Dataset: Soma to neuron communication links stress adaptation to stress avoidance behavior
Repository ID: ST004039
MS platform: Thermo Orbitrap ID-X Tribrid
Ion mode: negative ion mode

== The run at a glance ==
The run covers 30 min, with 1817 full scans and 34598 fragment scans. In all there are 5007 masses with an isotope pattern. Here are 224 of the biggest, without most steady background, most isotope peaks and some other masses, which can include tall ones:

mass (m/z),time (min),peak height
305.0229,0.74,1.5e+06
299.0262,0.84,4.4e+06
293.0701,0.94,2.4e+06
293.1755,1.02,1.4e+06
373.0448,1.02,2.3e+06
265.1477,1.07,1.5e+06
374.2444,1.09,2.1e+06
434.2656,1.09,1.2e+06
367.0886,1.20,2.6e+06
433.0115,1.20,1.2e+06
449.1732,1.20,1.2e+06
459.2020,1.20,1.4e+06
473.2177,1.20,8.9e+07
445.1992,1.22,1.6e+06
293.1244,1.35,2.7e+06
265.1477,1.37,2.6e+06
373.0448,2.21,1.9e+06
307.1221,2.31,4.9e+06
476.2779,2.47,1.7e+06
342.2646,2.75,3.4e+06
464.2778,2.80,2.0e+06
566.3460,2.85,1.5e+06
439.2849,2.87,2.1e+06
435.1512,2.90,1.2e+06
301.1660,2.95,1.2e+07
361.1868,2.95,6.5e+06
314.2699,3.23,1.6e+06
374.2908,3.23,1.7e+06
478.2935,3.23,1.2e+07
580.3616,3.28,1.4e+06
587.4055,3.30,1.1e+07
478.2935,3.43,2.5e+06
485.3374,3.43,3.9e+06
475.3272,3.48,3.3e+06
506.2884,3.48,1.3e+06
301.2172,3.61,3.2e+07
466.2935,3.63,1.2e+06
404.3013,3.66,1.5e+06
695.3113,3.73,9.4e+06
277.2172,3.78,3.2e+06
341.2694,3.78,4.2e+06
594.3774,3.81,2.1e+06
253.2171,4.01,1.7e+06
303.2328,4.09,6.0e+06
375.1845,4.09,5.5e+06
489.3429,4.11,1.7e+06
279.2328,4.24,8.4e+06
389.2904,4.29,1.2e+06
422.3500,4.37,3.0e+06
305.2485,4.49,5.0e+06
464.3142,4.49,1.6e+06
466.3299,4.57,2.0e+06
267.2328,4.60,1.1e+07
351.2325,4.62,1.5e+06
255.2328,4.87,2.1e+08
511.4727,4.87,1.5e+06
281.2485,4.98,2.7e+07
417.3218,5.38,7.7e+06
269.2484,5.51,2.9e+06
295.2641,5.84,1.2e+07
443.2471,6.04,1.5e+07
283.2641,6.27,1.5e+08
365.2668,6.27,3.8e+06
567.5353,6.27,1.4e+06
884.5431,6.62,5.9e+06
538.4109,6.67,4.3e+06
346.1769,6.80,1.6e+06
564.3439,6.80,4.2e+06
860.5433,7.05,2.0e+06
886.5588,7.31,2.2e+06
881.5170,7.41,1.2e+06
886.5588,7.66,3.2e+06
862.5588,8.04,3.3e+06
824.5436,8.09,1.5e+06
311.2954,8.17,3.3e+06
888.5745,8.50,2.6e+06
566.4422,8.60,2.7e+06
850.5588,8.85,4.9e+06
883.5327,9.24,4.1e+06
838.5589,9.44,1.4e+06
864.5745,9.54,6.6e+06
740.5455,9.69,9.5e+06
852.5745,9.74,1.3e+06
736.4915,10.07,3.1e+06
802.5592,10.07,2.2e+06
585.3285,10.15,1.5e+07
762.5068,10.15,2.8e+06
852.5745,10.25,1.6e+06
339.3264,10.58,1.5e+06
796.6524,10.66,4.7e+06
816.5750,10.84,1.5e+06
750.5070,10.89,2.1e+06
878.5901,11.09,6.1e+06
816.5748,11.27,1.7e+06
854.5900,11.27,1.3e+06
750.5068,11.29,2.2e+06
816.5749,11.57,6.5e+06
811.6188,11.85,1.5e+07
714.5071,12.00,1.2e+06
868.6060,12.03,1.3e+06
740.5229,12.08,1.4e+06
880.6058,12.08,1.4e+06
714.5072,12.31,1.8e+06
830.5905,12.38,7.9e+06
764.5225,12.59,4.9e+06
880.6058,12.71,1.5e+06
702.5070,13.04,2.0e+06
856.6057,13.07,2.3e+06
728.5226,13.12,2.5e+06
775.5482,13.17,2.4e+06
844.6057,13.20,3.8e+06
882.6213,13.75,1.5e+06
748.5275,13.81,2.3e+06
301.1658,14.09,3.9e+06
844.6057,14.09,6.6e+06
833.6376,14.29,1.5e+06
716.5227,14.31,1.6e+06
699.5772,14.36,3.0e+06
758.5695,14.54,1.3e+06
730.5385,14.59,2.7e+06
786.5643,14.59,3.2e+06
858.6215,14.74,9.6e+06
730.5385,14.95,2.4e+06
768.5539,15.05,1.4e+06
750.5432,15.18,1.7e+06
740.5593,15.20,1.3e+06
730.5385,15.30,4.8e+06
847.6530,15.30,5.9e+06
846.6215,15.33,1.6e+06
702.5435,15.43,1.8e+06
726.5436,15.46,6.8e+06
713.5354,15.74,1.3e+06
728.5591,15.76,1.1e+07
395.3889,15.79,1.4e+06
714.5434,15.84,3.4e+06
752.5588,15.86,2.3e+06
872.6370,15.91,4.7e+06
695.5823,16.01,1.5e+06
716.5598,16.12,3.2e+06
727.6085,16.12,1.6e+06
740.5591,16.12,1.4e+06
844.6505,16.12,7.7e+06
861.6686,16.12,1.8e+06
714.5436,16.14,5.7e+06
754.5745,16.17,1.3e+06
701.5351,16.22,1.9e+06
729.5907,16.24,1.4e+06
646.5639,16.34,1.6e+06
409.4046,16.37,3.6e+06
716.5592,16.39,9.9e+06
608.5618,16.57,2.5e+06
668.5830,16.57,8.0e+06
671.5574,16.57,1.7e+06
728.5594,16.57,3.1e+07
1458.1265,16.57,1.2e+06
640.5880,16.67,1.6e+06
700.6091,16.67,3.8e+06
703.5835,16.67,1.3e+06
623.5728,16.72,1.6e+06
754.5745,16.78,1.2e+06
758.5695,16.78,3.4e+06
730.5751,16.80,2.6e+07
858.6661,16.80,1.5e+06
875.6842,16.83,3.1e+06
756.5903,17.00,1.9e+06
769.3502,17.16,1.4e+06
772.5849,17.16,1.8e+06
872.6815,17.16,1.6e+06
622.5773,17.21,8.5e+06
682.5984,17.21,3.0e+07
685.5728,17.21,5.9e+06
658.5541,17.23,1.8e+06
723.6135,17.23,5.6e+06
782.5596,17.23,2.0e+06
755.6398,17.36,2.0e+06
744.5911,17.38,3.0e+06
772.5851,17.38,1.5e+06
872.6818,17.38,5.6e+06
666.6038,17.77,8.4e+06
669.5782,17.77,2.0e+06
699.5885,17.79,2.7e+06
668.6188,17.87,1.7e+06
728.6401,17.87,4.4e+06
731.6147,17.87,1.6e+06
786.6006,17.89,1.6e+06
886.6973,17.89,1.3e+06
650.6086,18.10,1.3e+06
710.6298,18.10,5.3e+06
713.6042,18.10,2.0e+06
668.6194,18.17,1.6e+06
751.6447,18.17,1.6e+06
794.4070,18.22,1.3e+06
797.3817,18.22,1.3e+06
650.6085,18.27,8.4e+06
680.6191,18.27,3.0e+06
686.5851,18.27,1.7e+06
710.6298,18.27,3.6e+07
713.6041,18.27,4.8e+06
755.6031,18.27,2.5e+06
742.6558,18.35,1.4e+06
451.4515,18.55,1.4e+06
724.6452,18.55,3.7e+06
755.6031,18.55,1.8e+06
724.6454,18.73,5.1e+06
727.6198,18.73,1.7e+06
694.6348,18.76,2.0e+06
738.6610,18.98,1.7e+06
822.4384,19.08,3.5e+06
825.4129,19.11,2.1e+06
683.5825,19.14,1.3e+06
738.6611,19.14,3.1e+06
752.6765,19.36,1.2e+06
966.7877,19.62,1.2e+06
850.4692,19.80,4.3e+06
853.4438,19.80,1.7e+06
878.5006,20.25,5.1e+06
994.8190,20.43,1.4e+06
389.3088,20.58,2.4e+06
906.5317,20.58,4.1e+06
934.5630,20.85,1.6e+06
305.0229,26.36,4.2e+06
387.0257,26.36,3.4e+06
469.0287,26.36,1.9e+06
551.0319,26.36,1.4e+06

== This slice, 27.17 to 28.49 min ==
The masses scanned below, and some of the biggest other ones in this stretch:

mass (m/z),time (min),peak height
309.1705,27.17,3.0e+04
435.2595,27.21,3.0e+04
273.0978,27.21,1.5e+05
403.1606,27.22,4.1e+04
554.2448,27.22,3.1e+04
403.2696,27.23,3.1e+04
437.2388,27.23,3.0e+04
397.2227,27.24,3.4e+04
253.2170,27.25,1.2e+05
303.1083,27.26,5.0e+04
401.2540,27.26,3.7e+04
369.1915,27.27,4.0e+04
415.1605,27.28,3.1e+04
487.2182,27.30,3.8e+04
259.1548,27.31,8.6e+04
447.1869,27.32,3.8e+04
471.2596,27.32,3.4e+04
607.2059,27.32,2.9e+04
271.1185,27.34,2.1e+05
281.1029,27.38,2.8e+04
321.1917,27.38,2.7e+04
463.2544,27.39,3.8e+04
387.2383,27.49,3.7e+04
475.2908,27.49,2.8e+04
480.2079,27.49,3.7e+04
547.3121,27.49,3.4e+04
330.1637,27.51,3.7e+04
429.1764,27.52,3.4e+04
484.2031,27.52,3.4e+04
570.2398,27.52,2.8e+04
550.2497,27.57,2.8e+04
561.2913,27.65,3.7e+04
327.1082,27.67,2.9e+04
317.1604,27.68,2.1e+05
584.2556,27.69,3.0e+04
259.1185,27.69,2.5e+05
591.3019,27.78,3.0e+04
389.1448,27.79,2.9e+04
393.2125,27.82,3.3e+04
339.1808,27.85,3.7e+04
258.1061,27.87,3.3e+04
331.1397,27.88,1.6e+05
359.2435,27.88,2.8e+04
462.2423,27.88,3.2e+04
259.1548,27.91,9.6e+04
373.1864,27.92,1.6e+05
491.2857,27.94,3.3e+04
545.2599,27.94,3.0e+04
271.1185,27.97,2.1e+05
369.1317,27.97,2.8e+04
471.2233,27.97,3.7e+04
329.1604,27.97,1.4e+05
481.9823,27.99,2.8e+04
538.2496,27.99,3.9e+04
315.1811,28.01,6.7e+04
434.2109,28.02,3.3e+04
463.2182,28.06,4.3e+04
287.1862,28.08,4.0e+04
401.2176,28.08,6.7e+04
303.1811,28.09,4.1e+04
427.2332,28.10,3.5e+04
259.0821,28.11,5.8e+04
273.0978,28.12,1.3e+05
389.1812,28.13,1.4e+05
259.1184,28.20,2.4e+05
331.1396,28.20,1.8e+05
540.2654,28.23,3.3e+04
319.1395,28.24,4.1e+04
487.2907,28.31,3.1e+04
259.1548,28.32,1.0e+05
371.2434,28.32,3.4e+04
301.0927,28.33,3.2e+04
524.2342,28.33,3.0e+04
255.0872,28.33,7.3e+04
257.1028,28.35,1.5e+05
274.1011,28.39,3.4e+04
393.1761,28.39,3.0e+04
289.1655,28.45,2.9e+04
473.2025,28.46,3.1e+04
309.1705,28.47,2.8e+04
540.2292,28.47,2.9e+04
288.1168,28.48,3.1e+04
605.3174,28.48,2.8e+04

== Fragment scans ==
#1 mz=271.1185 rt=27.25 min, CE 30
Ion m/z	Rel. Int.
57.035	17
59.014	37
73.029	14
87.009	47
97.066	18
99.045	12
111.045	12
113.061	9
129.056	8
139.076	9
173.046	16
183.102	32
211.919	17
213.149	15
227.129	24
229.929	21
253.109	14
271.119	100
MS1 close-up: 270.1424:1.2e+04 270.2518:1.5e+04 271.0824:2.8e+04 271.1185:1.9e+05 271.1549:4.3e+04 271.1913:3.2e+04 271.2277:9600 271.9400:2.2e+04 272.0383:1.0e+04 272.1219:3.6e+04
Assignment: The ion is C13H19O6-. (p = 0.98).
Peaks: 57.035: C3H5O- | 59.014: C2H3O2- | 73.029: C3H5O2- | 87.009: C3H3O3- | 97.066: C6H9O- | 99.045: C5H7O2- | 111.045: C6H7O2- | 113.061: C6H9O2- | 129.056: C6H9O3- | 139.076: C8H11O2- | 173.046: C7H9O5- (C6H10O lost) | 183.102: C10H15O3- (C3H4O3 lost) | 227.129: C12H19O4- (CO2 lost) | 253.109: C13H17O5- (H2O lost) | 271.119: precursor

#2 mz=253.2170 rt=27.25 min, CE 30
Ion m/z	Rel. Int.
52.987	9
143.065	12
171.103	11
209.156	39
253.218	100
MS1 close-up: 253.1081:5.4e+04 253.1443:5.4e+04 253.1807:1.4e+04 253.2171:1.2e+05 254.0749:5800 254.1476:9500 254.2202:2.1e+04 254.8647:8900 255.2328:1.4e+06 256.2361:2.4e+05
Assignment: The ion is C16H29O2-. (p = 1.00).
Peaks: 209.156: C13H21O2- (C3H8 lost) | 253.218: precursor

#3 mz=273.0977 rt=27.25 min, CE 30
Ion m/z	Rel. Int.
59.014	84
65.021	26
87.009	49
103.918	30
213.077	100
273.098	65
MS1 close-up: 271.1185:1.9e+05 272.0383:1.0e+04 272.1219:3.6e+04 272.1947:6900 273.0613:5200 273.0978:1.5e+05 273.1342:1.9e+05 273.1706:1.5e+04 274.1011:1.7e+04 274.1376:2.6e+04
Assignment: The ion is C12H17O7-. (p = 0.93).
Peaks: 59.014: C2H3O2- | 87.009: C3H3O3- | 213.077: C10H13O5- (C2H4O2 lost) | 273.098: precursor

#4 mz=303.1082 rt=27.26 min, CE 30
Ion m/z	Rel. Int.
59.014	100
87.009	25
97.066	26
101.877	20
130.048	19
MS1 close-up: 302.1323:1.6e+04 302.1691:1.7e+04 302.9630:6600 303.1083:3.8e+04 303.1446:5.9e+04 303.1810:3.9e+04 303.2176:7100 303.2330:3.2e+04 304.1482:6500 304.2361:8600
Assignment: The ion is C13H19O8-. (p = 0.91).
Peaks: 59.014: C2H3O2- | 87.009: C3H3O3- | 97.066: C6H9O-

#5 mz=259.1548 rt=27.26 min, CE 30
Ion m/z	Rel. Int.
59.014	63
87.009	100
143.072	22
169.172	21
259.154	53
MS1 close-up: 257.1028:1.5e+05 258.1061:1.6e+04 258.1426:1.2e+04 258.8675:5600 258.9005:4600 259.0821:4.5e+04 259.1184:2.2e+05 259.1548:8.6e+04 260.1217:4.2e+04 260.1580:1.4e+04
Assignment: The ion is C13H23O5-. (p = 1.00).
Peaks: 59.014: C2H3O2- | 87.009: C3H3O3- | 143.072: C7H11O3- | 259.154: precursor

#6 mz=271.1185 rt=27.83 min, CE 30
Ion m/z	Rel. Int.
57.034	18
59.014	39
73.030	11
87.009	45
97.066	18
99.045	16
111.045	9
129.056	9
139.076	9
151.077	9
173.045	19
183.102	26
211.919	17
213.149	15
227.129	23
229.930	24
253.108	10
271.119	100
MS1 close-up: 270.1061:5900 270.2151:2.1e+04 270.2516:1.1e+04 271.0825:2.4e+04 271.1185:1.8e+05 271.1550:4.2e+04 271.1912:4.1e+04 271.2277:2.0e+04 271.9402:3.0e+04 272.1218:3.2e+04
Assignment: The ion is C13H19O6-. (p = 0.98).
Peaks: 57.034: C3H5O- | 59.014: C2H3O2- | 73.030: C3H5O2- | 87.009: C3H3O3- | 97.066: C6H9O- | 99.045: C5H7O2- | 111.045: C6H7O2- | 129.056: C6H9O3- | 139.076: C8H11O2- | 151.077: C9H11O2- | 173.045: C7H9O5- (C6H10O lost) | 183.102: C10H15O3- (C3H4O3 lost) | 227.129: C12H19O4- (CO2 lost) | 253.108: C13H17O5- (H2O lost) | 271.119: precursor

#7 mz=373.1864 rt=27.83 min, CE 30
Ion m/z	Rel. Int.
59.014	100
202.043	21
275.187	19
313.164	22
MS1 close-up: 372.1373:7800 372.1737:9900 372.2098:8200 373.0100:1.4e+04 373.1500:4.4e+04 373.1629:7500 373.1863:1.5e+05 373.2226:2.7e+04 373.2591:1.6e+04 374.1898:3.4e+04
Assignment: The ion is C18H29O8-. (p = 0.95).
Peaks: 59.014: C2H3O2- | 275.187: C14H27O5- (C4H2O3 lost)

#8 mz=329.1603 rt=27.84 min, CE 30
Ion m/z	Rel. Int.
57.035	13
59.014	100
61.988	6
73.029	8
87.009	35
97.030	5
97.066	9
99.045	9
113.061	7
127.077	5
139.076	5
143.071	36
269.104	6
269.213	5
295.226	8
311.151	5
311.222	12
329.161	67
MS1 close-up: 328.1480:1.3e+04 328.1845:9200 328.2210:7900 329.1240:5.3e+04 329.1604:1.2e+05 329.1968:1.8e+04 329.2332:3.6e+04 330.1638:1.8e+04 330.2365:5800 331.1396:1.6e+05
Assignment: The ion is C16H25O7-. (p = 0.98).
Peaks: 57.035: C3H5O- | 59.014: C2H3O2- | 73.029: C3H5O2- | 87.009: C3H3O3- | 97.030: C5H5O2- | 97.066: C6H9O- | 99.045: C5H7O2- | 113.061: C6H9O2- | 127.077: C7H11O2- | 139.076: C8H11O2- | 143.071: C7H11O3- | 269.104: C13H17O6- (C3H8O lost) | 329.161: precursor

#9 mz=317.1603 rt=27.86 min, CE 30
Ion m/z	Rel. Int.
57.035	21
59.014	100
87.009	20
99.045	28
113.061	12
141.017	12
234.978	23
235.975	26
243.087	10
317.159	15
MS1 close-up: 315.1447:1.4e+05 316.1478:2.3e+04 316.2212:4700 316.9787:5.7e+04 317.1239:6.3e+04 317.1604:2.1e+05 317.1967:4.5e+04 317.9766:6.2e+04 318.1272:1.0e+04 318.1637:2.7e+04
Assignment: Ion formula probably C15H25O7-. (p = 0.84).
Peaks: 57.035: C3H5O- | 59.014: C2H3O2- | 87.009: C3H3O3- | 99.045: C5H7O2- | 113.061: C6H9O2- | 243.087: C11H15O6- (C4H10O lost) | 317.159: precursor

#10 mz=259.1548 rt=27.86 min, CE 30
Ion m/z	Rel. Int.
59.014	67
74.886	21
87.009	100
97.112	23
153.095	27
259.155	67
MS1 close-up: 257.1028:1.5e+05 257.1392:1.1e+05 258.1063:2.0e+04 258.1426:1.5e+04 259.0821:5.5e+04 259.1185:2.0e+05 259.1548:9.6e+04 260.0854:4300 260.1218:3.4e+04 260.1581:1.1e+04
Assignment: The ion is C13H23O5-. (p = 0.96).
Peaks: 59.014: C2H3O2- | 87.009: C3H3O3- | 259.155: precursor

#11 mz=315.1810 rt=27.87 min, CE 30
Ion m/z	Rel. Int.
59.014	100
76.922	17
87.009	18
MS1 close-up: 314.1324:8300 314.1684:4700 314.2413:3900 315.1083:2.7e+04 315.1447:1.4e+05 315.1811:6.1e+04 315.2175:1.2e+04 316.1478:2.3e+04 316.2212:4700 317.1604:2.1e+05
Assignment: The ion is C16H27O6-. (p = 0.91).
Peaks: 59.014: C2H3O2- | 87.009: C3H3O3-

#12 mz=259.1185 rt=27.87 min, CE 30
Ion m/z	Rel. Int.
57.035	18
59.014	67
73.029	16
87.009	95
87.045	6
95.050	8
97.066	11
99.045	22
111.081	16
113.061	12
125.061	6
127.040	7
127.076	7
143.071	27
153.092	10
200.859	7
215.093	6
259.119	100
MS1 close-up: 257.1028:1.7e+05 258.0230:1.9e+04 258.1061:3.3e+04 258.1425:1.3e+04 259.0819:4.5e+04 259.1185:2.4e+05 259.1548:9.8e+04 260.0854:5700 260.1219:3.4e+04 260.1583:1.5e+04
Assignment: The ion is C12H19O6-. (p = 0.99).
Peaks: 57.035: C3H5O- | 59.014: C2H3O2- | 73.029: C3H5O2- | 87.009: C3H3O3- | 87.045: C4H7O2- | 95.050: C6H7O- | 97.066: C6H9O- | 99.045: C5H7O2- | 111.081: C7H11O- | 113.061: C6H9O2- | 125.061: C7H9O2- | 127.040: C6H7O3- | 127.076: C7H11O2- | 143.071: C7H11O3- | 153.092: C9H13O2- | 215.093: C10H15O5- (C2H4O lost) | 259.119: precursor

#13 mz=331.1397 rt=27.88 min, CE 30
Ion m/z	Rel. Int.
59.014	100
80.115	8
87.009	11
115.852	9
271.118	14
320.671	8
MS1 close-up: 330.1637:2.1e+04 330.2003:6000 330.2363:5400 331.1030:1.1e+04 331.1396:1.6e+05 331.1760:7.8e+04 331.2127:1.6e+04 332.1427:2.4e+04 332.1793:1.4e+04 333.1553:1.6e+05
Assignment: The ion is C15H23O8-. (p = 0.99).
Peaks: 59.014: C2H3O2- | 87.009: C3H3O3- | 271.118: C13H19O6- (C2H4O2 lost)

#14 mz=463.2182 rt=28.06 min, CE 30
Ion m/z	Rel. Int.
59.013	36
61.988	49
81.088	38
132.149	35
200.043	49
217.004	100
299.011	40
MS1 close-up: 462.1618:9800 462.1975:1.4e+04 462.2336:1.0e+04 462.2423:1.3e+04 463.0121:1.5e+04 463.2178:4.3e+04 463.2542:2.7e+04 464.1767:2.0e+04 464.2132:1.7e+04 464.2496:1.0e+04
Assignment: Ion formula probably C21H35O11-. Another ion of the same compound would help confirm this. Some main peaks are unassigned, so the spectrum may be mixed. The spectrum may be mixed.

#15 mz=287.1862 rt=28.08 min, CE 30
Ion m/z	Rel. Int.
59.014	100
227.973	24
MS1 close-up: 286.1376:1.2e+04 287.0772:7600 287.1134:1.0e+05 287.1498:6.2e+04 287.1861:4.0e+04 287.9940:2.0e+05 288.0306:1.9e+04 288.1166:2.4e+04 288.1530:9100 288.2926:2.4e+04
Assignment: The ion is C15H27O5-. (p = 0.95).
Peaks: 59.014: C2H3O2-

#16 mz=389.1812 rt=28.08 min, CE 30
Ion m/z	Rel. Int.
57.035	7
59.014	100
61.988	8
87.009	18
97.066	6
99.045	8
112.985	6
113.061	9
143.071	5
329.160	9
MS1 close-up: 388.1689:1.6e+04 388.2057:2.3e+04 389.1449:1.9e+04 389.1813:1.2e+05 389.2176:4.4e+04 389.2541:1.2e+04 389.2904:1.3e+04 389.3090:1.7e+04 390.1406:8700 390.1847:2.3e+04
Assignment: The ion is C18H29O9-. (p = 1.00).
Peaks: 57.035: C3H5O- | 59.014: C2H3O2- | 87.009: C3H3O3- | 97.066: C6H9O- | 99.045: C5H7O2- | 113.061: C6H9O2- | 143.071: C7H11O3- | 329.160: C16H25O7- (C2H4O2 lost)

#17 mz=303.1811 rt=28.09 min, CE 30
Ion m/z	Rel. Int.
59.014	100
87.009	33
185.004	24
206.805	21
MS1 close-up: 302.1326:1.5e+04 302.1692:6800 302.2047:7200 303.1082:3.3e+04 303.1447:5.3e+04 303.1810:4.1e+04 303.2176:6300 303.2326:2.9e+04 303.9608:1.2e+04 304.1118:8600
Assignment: The ion is C15H27O6-. (p = 0.92).
Peaks: 59.014: C2H3O2- | 87.009: C3H3O3-

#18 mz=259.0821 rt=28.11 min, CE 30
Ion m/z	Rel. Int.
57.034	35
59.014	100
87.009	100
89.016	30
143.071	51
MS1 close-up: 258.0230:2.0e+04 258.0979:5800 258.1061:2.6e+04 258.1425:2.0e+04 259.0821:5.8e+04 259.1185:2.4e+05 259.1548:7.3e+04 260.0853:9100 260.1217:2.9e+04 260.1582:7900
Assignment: The ion is C11H15O7-. (p = 0.97).
Peaks: 57.034: C3H5O- | 59.014: C2H3O2- | 87.009: C3H3O3- | 143.071: C7H11O3-

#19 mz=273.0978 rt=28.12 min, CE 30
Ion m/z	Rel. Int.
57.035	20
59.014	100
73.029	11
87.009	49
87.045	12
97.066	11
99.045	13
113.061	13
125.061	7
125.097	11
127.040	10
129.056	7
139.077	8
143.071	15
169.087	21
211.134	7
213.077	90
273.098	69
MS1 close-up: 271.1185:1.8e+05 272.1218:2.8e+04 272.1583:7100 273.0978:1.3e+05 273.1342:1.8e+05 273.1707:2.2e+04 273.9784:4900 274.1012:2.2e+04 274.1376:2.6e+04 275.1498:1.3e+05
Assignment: The ion is C12H17O7-. (p = 0.99).
Peaks: 57.035: C3H5O- | 59.014: C2H3O2- | 73.029: C3H5O2- | 87.009: C3H3O3- | 87.045: C4H7O2- | 97.066: C6H9O- | 99.045: C5H7O2- | 113.061: C6H9O2- | 125.061: C7H9O2- | 125.097: C8H13O- | 127.040: C6H7O3- | 129.056: C6H9O3- | 139.077: C8H11O2- | 143.071: C7H11O3- | 169.087: C9H13O3- | 213.077: C10H13O5- (C2H4O2 lost) | 273.098: precursor

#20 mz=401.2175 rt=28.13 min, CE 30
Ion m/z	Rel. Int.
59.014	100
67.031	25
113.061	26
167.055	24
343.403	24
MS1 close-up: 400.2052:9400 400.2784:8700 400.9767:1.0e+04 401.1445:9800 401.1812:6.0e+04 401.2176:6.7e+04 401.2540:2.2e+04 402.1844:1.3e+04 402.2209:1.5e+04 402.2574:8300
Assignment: The ion is C20H33O8-. (p = 1.00).
Peaks: 59.014: C2H3O2- | 113.061: C6H9O2- | 167.055: C5H11O6-

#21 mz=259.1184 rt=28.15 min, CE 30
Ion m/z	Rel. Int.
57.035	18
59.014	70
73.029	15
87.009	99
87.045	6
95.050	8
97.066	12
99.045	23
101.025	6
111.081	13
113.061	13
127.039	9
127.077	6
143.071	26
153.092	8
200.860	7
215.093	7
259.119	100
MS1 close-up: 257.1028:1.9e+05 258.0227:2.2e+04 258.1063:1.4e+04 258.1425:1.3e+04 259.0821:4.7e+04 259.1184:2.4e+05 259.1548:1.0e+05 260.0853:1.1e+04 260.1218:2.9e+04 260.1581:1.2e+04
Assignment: The ion is C12H19O6-. (p = 0.99).
Peaks: 57.035: C3H5O- | 59.014: C2H3O2- | 73.029: C3H5O2- | 87.009: C3H3O3- | 87.045: C4H7O2- | 95.050: C6H7O- | 97.066: C6H9O- | 99.045: C5H7O2- | 101.025: C4H5O3- | 111.081: C7H11O- | 113.061: C6H9O2- | 127.039: C6H7O3- | 127.077: C7H11O2- | 143.071: C7H11O3- | 153.092: C9H13O2- | 215.093: C10H15O5- (C2H4O lost) | 259.119: precursor

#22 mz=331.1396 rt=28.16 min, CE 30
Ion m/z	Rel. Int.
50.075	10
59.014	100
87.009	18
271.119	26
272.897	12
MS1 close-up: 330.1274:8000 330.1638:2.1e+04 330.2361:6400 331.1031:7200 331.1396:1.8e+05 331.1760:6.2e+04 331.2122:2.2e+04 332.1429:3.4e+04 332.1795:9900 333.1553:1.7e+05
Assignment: The ion is C15H23O8-. (p = 0.99).
Peaks: 59.014: C2H3O2- | 87.009: C3H3O3- | 271.119: C13H19O6- (C2H4O2 lost)

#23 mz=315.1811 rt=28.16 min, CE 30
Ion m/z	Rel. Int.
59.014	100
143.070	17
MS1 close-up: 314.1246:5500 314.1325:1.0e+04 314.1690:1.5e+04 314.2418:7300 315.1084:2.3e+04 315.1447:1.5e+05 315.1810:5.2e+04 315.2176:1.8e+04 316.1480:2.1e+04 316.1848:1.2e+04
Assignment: The ion is C16H27O6-. (p = 0.99).
Peaks: 59.014: C2H3O2-

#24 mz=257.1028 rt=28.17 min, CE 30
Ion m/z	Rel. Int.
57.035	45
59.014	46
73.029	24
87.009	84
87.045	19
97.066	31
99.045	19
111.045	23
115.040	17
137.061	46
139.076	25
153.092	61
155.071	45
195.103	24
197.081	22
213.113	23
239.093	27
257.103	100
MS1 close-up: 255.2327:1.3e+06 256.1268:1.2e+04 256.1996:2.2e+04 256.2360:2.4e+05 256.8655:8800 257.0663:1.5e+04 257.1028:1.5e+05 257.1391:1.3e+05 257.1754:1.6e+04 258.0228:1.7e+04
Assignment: The ion is C12H17O6-. (p = 0.99).
Peaks: 57.035: C3H5O- | 59.014: C2H3O2- | 73.029: C3H5O2- | 87.009: C3H3O3- | 87.045: C4H7O2- | 97.066: C6H9O- | 99.045: C5H7O2- | 111.045: C6H7O2- | 115.040: C5H7O3- | 137.061: C8H9O2- | 139.076: C8H11O2- | 153.092: C9H13O2- | 155.071: C8H11O3- | 195.103: C11H15O3- (CH2O3 lost) | 197.081: C10H13O4- (C2H4O2 lost) | 213.113: C11H17O4- (CO2 lost) | 239.093: C12H15O5- (H2O lost) | 257.103: precursor

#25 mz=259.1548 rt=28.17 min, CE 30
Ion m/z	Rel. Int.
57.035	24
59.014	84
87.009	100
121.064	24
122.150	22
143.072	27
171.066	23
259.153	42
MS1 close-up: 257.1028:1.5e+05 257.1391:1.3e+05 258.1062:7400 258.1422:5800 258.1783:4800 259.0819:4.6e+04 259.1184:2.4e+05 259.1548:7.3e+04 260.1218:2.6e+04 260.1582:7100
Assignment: The ion is C13H23O5-. (p = 0.99).
Peaks: 57.035: C3H5O- | 59.014: C2H3O2- | 87.009: C3H3O3- | 143.072: C7H11O3- | 171.066: C8H11O4- (C5H12O lost) | 259.153: precursor

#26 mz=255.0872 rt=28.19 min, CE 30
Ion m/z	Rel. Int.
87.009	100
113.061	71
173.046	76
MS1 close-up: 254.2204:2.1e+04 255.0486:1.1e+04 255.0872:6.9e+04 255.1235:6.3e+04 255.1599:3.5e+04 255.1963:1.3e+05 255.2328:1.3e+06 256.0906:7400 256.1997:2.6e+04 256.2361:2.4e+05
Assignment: The ion is C12H15O6-. (p = 0.99).
Peaks: 87.009: C3H3O3- | 113.061: C6H9O2- | 173.046: C7H9O5- (C5H6O lost)

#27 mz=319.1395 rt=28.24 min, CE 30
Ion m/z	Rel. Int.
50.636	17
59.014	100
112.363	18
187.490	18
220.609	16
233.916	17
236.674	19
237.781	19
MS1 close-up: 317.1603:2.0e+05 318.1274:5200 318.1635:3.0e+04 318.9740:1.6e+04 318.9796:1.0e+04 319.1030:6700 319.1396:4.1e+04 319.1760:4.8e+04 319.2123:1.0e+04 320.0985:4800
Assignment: The ion is C14H23O8-. Some main peaks are unassigned, so the spectrum may be mixed. The spectrum may be mixed.

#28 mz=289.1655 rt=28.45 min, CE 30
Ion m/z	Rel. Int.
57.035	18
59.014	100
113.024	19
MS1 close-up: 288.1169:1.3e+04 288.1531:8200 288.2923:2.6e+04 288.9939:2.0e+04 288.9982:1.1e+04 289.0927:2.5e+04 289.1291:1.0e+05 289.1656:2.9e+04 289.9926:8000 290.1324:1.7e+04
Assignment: Likely formula C14H26O6 ([M-H]-, ion C14H25O6-). (p = 0.81) The spectrum may be mixed.
Peaks: 57.035: C3H5O- | 59.014: C2H3O2- | 113.024: C5H5O3-

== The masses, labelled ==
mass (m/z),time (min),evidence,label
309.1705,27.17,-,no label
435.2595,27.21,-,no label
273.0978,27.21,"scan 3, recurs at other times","C12H17O7- (perhaps background, or a peak's tail)"
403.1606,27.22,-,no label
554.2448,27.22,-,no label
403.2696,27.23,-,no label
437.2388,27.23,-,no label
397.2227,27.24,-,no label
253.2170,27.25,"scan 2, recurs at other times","C16H29O2- (perhaps background, or a peak's tail)"
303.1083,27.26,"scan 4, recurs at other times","C13H19O8- (perhaps background, or a peak's tail)"
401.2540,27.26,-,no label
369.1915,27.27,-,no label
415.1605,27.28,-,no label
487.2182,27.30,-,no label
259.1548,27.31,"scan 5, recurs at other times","C13H23O5- (perhaps background, or a peak's tail)"
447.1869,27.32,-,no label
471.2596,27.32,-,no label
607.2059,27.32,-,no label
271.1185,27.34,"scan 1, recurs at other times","C13H19O6- (perhaps background, or a peak's tail)"
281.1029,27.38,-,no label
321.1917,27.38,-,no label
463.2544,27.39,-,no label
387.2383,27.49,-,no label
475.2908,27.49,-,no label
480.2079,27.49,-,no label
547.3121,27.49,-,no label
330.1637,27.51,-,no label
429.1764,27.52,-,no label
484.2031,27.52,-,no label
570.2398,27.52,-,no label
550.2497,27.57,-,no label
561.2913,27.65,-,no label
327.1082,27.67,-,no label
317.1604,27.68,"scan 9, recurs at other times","tentatively C15H25O7- (perhaps background, or a peak's tail)"
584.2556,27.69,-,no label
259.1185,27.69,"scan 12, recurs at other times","C12H19O6- (perhaps background, or a peak's tail)"
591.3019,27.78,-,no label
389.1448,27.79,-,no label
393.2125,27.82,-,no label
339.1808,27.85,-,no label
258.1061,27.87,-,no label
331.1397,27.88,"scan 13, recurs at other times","C15H23O8- (perhaps background, or a peak's tail)"
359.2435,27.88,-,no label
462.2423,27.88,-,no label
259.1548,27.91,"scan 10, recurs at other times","C13H23O5- (perhaps background, or a peak's tail)"
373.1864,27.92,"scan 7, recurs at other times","C18H29O8- (perhaps background, or a peak's tail)"
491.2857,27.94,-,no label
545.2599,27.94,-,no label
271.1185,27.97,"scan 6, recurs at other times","C13H19O6- (perhaps background, or a peak's tail)"
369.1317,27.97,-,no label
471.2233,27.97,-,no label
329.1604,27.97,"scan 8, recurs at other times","C16H25O7- (perhaps background, or a peak's tail)"
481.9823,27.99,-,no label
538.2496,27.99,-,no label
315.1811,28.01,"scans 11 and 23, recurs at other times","C16H27O6- (perhaps background, or a peak's tail)"
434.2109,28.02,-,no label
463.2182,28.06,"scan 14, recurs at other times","tentatively C21H35O11- (the spectrum may be mixed) (perhaps background, or a peak's tail)"
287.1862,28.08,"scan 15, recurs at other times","C15H27O5- (perhaps background, or a peak's tail)"
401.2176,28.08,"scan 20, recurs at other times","C20H33O8- (perhaps background, or a peak's tail)"
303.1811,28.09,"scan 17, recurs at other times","C15H27O6- (perhaps background, or a peak's tail)"
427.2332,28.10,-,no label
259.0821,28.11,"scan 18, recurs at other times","C11H15O7- (perhaps background, or a peak's tail)"
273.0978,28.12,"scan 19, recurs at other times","C12H17O7- (perhaps background, or a peak's tail)"
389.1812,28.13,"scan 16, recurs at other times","C18H29O9- (perhaps background, or a peak's tail)"
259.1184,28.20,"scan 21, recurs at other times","C12H19O6- (perhaps background, or a peak's tail)"
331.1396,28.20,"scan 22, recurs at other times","C15H23O8- (perhaps background, or a peak's tail)"
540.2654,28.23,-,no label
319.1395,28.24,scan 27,probably C14H23O8- (the spectrum may be mixed)
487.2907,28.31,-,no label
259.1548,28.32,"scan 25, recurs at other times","C13H23O5- (perhaps background, or a peak's tail)"
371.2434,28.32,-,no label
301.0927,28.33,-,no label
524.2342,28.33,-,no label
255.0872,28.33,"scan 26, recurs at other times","C12H15O6- (perhaps background, or a peak's tail)"
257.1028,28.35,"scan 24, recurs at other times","C12H17O6- (perhaps background, or a peak's tail)"
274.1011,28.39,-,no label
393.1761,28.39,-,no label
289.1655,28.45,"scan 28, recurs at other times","probably C14H26O6 [M-H]- (the spectrum may be mixed) (perhaps background, or a peak's tail)"
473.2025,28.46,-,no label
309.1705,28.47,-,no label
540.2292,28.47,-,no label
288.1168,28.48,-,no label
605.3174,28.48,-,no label